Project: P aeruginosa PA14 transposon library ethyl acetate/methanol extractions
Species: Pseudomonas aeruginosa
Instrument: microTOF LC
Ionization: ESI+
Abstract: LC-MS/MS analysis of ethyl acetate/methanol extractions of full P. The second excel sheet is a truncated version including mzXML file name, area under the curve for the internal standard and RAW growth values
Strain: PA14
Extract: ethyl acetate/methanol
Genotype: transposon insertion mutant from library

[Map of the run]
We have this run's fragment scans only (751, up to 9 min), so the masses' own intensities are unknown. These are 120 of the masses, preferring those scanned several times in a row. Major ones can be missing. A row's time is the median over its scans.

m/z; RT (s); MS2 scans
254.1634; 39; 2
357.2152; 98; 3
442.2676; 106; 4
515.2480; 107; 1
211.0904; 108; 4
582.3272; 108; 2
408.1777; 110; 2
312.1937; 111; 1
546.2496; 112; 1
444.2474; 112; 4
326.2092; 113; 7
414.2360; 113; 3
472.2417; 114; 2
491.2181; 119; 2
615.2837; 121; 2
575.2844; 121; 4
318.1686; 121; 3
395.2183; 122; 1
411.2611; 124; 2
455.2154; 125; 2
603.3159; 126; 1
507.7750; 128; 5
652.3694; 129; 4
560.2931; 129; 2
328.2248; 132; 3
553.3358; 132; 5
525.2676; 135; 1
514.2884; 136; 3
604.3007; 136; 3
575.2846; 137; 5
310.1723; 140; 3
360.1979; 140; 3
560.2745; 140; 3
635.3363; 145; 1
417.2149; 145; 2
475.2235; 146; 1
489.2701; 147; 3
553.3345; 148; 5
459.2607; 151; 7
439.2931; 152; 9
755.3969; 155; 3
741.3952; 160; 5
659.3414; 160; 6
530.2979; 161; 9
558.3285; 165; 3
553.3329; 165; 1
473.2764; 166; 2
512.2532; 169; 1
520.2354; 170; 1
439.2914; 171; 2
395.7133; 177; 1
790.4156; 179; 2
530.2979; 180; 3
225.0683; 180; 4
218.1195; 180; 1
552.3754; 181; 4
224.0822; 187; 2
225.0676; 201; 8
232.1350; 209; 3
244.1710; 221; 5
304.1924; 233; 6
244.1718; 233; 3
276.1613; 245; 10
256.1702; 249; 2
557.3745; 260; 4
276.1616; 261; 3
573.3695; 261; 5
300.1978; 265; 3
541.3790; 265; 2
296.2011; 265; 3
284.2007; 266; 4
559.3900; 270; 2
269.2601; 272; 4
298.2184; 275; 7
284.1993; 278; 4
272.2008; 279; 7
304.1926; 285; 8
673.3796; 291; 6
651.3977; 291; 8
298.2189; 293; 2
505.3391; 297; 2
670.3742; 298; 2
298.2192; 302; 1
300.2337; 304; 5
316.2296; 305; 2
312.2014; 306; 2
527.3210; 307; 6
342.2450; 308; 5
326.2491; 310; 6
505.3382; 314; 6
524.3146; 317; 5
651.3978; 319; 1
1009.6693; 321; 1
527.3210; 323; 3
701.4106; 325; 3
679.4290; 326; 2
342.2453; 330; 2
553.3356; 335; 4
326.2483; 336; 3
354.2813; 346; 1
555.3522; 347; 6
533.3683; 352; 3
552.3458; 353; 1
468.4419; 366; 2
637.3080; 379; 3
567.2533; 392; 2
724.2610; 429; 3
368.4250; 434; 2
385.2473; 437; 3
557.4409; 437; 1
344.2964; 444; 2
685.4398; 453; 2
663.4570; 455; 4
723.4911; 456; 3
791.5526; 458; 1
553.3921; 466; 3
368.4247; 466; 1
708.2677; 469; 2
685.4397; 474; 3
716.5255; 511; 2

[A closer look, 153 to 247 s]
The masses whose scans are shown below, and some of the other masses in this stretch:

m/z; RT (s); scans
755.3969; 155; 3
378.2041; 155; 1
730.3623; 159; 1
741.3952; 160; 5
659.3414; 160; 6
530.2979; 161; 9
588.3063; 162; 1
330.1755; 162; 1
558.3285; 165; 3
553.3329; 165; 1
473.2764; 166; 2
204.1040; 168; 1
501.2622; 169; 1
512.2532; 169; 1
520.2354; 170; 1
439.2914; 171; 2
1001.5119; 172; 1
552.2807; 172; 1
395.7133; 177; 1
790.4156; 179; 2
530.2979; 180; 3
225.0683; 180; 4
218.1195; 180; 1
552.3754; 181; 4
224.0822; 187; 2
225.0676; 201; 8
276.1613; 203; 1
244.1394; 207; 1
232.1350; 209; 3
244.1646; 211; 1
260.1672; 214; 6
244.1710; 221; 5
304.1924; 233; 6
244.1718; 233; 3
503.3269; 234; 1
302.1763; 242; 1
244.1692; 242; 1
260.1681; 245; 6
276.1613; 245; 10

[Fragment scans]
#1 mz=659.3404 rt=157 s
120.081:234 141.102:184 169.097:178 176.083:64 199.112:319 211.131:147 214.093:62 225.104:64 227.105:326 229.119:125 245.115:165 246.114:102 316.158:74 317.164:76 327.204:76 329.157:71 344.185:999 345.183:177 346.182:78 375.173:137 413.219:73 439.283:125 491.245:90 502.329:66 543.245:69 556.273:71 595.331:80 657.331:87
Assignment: Ion C32H47N6O9+, likely [M+H]+ of C32H46N6O9; structure open. Likely class: Carboxylic acids and derivatives. This scan alone may not settle the call.
Possible structures for C32H46N6O9 [M+H]+ (probability): CC(N)C(=O)N1CCCC1C(=O)NC(Cc1ccccc1)C(=O)N1CCCC1C(=O)NC(CCC(=O)O)C(=O)NC(C(=O)O)C(C)C (in silico) 0.18; other 0.82
Peak formulas, by exact mass: 120.081 C8H10N+; 141.102 C7H13N2O+; 169.097 C8H13N2O2+; 199.112 C14H15O+; 225.104 C14H13N2O+; 246.114 C14H16NO3+; 543.245 C27H35N4O8+ (loss of C5H12N2O); 556.273 C28H38N5O7+ (loss of C4H9NO2)

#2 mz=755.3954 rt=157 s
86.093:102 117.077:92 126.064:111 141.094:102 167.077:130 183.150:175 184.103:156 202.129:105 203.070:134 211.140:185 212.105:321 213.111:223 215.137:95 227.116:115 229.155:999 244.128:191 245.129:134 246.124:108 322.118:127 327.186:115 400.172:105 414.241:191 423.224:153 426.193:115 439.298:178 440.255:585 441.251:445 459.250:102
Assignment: Tentative composition C33H55N8O12+. This scan alone may not settle the call.
Peak formulas, by exact mass: 183.150 C10H19N2O+; 202.129 C7H16N5O2+; 203.070 C12H11O3+; 229.155 C11H21N2O3+; 246.124 C13H16N3O2+

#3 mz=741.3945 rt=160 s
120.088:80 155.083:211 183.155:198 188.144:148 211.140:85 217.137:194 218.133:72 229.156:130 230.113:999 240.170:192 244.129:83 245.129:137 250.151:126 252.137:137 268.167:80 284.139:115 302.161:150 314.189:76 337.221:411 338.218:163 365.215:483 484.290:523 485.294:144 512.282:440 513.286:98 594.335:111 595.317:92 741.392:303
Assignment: [M+H]+ of C36H52N8O9; a weak lead is CCC(C)C(NC(=O)C1CCCN1C(=O)CNC(=O)C1CCCN1C(=O)C(N)Cc1ccccc1)C(=O)N1CCCC1C(=O)NC(CC(N)=O)C(=O)O or something close to it.
Peak formulas, by exact mass: 155.083 C7H11N2O2+; 188.144 C13H18N+; 240.170 C12H22N3O2+; 250.151 C8H20N5O4+; 252.137 C17H18NO+; 741.392 C36H53N8O9+ (precursor)

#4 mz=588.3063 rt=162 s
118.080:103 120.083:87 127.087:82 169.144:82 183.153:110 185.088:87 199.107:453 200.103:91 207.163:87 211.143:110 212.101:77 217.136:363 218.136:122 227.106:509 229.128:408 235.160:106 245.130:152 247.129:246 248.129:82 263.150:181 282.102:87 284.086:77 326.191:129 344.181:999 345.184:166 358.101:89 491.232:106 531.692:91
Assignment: Ion C29H42N5O8+, likely [M+H]+ of C29H41N5O8; structure open. This scan alone may not settle the call.
Peak formulas, by exact mass: 127.087 C6H11N2O+; 169.144 C8H17N4+; 199.107 C9H15N2O3+; 200.103 C8H14N3O3+; 211.143 C11H19N2O2+; 217.136 C13H17N2O+; 227.106 C15H15O2+; 229.128 C9H17N4O3+; 247.129 C10H19N2O5+; 248.129 C14H18NO3+; 326.191 C12H28N3O7+; 491.232 C27H31N4O5+

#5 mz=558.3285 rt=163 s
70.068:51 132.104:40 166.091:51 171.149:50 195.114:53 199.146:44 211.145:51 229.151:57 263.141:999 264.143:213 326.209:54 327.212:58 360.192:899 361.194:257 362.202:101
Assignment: Likely CC(C)C(N)C(=O)NC(C(=O)N1CCCC1C(=O)N1CCCC1C(=O)NC(Cc1ccccc1)C(=O)O)C(C)C or a close isomer (C29H43N5O6, [M+H]+). Likely class: Polypeptides.
Peak formulas, by exact mass: 132.104 C6H14NO2+; 171.149 C9H19N2O+; 195.114 C10H15N2O2+; 211.145 C11H19N2O2+; 360.192 C19H26N3O4+ (loss of C10H18N2O2); 362.202 C14H28N5O6+ (loss of C15H16)

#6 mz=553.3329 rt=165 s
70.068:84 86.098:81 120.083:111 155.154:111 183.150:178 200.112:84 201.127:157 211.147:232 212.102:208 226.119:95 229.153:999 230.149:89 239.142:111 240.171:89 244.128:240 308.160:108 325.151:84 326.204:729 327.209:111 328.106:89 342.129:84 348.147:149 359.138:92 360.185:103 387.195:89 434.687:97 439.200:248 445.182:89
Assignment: [M+H]+ of C26H44N6O7; a weak lead is CCC(C)C(NC(=O)C(N)CC(N)=O)C(=O)N1CCCC1C(=O)N1CCCC1C(=O)NC(CC(C)C)C(=O)O or something close to it. Likely class: Polypeptides. This scan alone may not settle the call.
Possible structures for C26H44N6O7 [M+H]+ (probability): CCC(C)C(NC(=O)C(N)CC(N)=O)C(=O)N1CCCC1C(=O)N1CCCC1C(=O)NC(CC(C)C)C(=O)O 0.28; CCC(C)C(NC(=O)C1CCCN1C(=O)C1CCCN1C(=O)C(NC(=O)C(N)CC(N)=O)C(C)CC)C(=O)O (in silico) 0.08; other 0.64
Peak formulas, by exact mass: 86.098 C5H12N+; 155.154 C9H19N2+; 183.150 C10H19N2O+; 200.112 C7H14N5O2+; 201.127 C14H17O+; 211.147 C16H19+; 212.102 C9H14N3O3+; 226.119 C10H16N3O3+; 229.153 C11H21N2O3+; 230.149 C10H20N3O3+; 239.142 C17H19O+; 240.171 C12H22N3O2+; 308.160 C15H22N3O4+; 325.151 C14H21N4O5+; 342.129 C14H20N3O7+; 348.147 C18H22NO6+; 360.185 C14H26N5O6+ (loss of C12H19NO); 387.195 C15H27N6O6+ (loss of C11H18O)

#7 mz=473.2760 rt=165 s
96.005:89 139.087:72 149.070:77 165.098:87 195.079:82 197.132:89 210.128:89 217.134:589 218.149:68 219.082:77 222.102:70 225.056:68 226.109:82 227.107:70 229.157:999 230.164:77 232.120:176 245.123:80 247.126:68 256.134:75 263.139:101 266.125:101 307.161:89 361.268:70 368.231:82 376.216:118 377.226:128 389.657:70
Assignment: Ion C25H37N4O5+, likely [M+H]+ of C25H36N4O5; structure open. Likely class: Polypeptides. This scan alone may not settle the call.
Possible structures for C25H36N4O5 [M+H]+ (probability): CCC(C)C(NC(=O)C1CCCN1C(=O)C(Cc1ccccc1)NC(=O)C1CCCN1)C(=O)O (in silico) 0.15; CC(C)CC(NC(=O)C1CCCN1C(=O)C(Cc1ccccc1)NC(=O)C1CCCN1)C(=O)O (in silico) 0.03; other 0.82
Peak formulas, by exact mass: 139.087 C7H11N2O+; 149.070 C8H9N2O+; 165.098 C4H13N4O3+; 197.132 C15H17+; 210.128 C15H16N+; 217.134 C13H17N2O+; 218.149 C9H20N3O3+; 219.082 C16H11O+; 222.102 C14H12N3+; 225.056 C14H9O3+; 227.107 C15H15O2+; 230.164 C14H20N3+; 245.123 C9H17N4O4+; 256.134 C16H18NO2+; 263.139 C14H19N2O3+; 368.231 C22H30N3O2+ (loss of C3H7NO3); 377.226 C24H29N2O2+

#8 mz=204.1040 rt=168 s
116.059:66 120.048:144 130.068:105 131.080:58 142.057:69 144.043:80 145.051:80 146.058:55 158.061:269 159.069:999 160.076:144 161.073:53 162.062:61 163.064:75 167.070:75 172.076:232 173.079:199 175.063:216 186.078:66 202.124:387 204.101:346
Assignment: Likely calcium adduct ion: CaC9H19NNa+.

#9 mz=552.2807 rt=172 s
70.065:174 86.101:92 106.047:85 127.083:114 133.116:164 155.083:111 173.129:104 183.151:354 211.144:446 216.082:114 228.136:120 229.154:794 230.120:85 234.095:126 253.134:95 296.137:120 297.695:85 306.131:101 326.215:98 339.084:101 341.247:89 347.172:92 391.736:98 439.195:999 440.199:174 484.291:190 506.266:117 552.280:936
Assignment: [M+Na]+ of C27H39N5O6; a weak lead is CCC(C)C(NC(=O)C1CCCN1C(=O)CNC(=O)C1CCCN1C(=O)C(N)Cc1ccccc1)C(=O)O or something close to it. Another ion of the same compound would help confirm this.
Peak formulas, by exact mass: 70.065 C4H8N+; 183.151 C10H19N2O+; 552.280 C27H39N5NaO6+ (precursor)

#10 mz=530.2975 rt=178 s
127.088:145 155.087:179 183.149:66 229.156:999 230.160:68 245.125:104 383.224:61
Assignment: [M+H]+ of C27H39N5O6; a weak lead is CCC(C)C(NC(=O)C1CCCN1C(=O)CNC(=O)C1CCCN1C(=O)C(N)Cc1ccccc1)C(=O)O or something close to it. This scan alone may not settle the call.
Possible structures for C27H39N5O6 [M+H]+ (probability): CCC(C)C(NC(=O)C1CCCN1C(=O)CNC(=O)C1CCCN1C(=O)C(N)Cc1ccccc1)C(=O)O 0.29; CC(C)CC(NC(=O)C1CCCN1C(=O)CNC(=O)C1CCCN1C(=O)C(N)Cc1ccccc1)C(=O)O (in silico) 0.07; CCC(C)C(NC(=O)C1CCCN1C(=O)C(Cc1ccccc1)NC(=O)C1CCCN1C(=O)CN)C(=O)O 0.03; other 0.61
Peak formulas, by exact mass: 127.088 C6H11N2O+; 155.087 C12H11+; 183.149 C10H19N2O+; 229.156 C11H21N2O3+; 245.125 C9H17N4O4+

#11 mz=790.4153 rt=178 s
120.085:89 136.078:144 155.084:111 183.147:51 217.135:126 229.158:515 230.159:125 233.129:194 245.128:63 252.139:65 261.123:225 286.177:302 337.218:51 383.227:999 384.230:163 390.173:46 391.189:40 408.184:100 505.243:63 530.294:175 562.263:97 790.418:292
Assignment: Likely CCC(C)C(NC(=O)C1CCCN1C(=O)CNC(=O)C1CCCN1C(=O)C(Cc1ccccc1)NC(=O)C1CCCN1C(=O)C(N)Cc1ccc(O)cc1)C(=O)O or a close isomer (C41H55N7O9, [M+H]+).
Peak formulas, by exact mass: 136.078 C8H10NO+; 155.084 C12H11+; 217.135 C13H17N2O+; 229.158 C16H21O+; 233.129 C13H17N2O2+; 245.128 C14H17N2O2+; 261.123 C14H17N2O3+; 790.418 C41H56N7O9+ (precursor)

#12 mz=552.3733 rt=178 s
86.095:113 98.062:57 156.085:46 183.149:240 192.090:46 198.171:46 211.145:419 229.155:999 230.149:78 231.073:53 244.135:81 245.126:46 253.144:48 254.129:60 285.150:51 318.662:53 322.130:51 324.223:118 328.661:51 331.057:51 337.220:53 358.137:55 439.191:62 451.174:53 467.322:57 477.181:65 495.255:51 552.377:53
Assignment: Tentative composition C28H50N5O6+.
Possible structures for C28H49N5O6 [M+H]+ (probability): CCC(C)C(N)C(=O)N1CCCC1C(=O)NC(C(=O)N1CCCC1C(=O)NC(C(=O)O)C(C)CC)C(C)CC (in silico) 0.13; other 0.87
Peak formulas, by exact mass: 86.095 C5H12N+; 183.149 C10H19N2O+; 198.171 C9H20N5+; 211.145 C11H19N2O2+; 229.155 C11H21N2O3+; 230.149 C10H20N3O3+; 231.073 C7H11N4O5+; 244.135 C15H18NO2+; 254.129 C15H16N3O+; 285.150 C18H21O3+; 322.130 C16H20NO6+; 324.223 C12H30N5O5+; 467.322 C24H43N4O5+ (loss of C4H7NO); 552.377 C28H50N5O6+ (precursor)

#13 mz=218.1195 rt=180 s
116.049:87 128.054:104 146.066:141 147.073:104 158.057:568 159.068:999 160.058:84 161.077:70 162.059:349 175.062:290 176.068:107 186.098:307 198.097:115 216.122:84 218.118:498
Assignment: Tentative composition C13H16NO2+. This scan alone may not settle the call. Much of the strong signal is not assigned to this ion.

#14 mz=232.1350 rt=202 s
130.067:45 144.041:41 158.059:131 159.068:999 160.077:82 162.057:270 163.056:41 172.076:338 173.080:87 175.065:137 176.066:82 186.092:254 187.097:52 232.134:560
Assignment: Tentatively 1-hydroxy-2-pentylquinolin-4-one, CCCCCc1cc(=O)c2ccccc2n1O (C14H17NO2, [M+H]+). Likely class: Quinolines and derivatives.
Possible structures for C14H17NO2 [M+H]+ (probability): 1-hydroxy-2-pentylquinolin-4-one, CCCCCc1cc(=O)c2ccccc2n1O 0.57; other 0.43
Peak formulas, by exact mass: 158.059 C10H8NO+ (loss of C4H10O); 160.077 C10H10NO+ (loss of C4H8O); 172.076 C11H10NO+ (loss of C3H8O); 186.092 C12H12NO+ (loss of C2H6O); 232.134 C14H18NO2+ (precursor)

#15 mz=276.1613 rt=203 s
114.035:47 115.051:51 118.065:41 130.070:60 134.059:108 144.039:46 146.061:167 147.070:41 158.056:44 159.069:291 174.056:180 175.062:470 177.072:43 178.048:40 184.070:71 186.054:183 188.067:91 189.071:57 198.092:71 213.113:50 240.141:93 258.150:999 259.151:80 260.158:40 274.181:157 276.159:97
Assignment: Tentative composition C16H22NO3+. This scan alone may not settle the call.
Possible structures for C16H21NO3 [M+H]+ (probability): CCCC(O)CCCc1nc2ccccc2c(O)c1O (in silico) 0.05; 3-hydroxy-2-(7-hydroxyheptyl)-1H-quinolin-4-one, OCCCCCCCc1nc2ccccc2c(O)c1O (in silico) 0.05; other 0.90
Peak formulas, by exact mass: 118.065 C8H8N+ (loss of C8H14O3); 134.059 C8H8NO+ (loss of C8H14O2); 146.061 C9H8NO+ (loss of C7H14O2); 174.056 C10H8NO2+ (loss of C6H14O); 198.092 C13H12NO+; 240.141 C16H18NO+ (loss of 2 H2O); 258.150 C16H20NO2+ (loss of H2O); 276.159 C16H22NO3+ (precursor)

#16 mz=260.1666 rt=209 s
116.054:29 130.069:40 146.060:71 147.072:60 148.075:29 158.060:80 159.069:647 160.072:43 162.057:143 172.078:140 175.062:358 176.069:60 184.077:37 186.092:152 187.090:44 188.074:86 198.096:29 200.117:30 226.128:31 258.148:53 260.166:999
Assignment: Likely calcium adduct ion: CaC15H26N+.

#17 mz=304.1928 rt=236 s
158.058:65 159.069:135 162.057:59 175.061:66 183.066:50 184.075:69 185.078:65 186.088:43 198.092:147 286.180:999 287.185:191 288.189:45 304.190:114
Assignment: Tentative composition C18H26NO3+.
Peak formulas, by exact mass: 286.180 C18H24NO2+ (loss of H2O); 304.190 C18H26NO3+ (precursor)

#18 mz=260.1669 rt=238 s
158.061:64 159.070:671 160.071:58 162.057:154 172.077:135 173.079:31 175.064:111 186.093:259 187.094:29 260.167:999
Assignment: Likely calcium adduct ion: CaC15H26N+.

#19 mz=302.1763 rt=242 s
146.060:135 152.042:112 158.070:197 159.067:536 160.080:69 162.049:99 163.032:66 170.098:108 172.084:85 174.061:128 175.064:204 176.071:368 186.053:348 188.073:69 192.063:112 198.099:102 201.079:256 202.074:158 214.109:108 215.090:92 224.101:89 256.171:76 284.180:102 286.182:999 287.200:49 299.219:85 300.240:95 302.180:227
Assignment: Tentative composition C18H24NO3+. This scan alone may not settle the call.

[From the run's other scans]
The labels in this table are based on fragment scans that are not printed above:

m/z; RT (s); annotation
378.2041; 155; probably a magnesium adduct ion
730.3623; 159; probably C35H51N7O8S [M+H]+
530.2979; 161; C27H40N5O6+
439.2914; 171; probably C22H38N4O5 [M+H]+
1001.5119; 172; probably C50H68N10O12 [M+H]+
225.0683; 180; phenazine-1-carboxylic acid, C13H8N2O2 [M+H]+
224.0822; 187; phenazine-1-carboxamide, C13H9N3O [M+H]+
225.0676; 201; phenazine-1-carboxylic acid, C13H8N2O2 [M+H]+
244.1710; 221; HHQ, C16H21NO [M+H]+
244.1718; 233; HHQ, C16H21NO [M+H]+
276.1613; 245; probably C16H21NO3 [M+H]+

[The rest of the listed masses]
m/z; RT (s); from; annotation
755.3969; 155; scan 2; tentatively C33H55N8O12+
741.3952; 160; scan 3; tentatively CCC(C)C(NC(=O)C1CCCN1C(=O)CNC(=O)C1CCCN1C(=O)C(N)Cc1ccccc1)C(=O)N1CCCC1C(=O)NC(CC(N)=O)C(=O)O or an isomer, C36H52N8O9 [M+H]+
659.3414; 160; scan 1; probably C32H46N6O9 [M+H]+
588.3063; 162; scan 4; probably C29H41N5O8 [M+H]+
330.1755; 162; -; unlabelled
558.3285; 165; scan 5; likely CC(C)C(N)C(=O)NC(C(=O)N1CCCC1C(=O)N1CCCC1C(=O)NC(Cc1ccccc1)C(=O)O)C(C)C or an isomer, C29H43N5O6 [M+H]+
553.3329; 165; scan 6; tentatively CCC(C)C(NC(=O)C(N)CC(N)=O)C(=O)N1CCCC1C(=O)N1CCCC1C(=O)NC(CC(C)C)C(=O)O or an isomer, C26H44N6O7 [M+H]+
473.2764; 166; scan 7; probably C25H36N4O5 [M+H]+
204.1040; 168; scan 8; probably a calcium adduct ion
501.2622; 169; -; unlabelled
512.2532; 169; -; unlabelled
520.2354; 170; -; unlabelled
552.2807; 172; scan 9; tentatively CCC(C)C(NC(=O)C1CCCN1C(=O)CNC(=O)C1CCCN1C(=O)C(N)Cc1ccccc1)C(=O)O or an isomer, C27H39N5O6 [M+Na]+
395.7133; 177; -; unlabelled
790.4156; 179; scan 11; likely CCC(C)C(NC(=O)C1CCCN1C(=O)CNC(=O)C1CCCN1C(=O)C(Cc1ccccc1)NC(=O)C1CCCN1C(=O)C(N)Cc1ccc(O)cc1)C(=O)O or an isomer, C41H55N7O9 [M+H]+
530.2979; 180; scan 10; tentatively CCC(C)C(NC(=O)C1CCCN1C(=O)CNC(=O)C1CCCN1C(=O)C(N)Cc1ccccc1)C(=O)O or an isomer, C27H39N5O6 [M+H]+
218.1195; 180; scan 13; tentatively C13H16NO2+ (the spectrum may be mixed)
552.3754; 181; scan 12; tentatively C28H50N5O6+
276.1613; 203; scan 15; tentatively C16H22NO3+
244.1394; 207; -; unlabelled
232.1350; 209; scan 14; tentatively 1-hydroxy-2-pentylquinolin-4-one, C14H17NO2 [M+H]+
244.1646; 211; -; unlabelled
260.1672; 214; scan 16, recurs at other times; probably a calcium adduct ion (perhaps background, or a peak's tail)
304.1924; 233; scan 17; tentatively C18H26NO3+
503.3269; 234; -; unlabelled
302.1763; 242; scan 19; tentatively C18H24NO3+
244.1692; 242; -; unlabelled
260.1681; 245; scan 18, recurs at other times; probably a calcium adduct ion (perhaps background, or a peak's tail)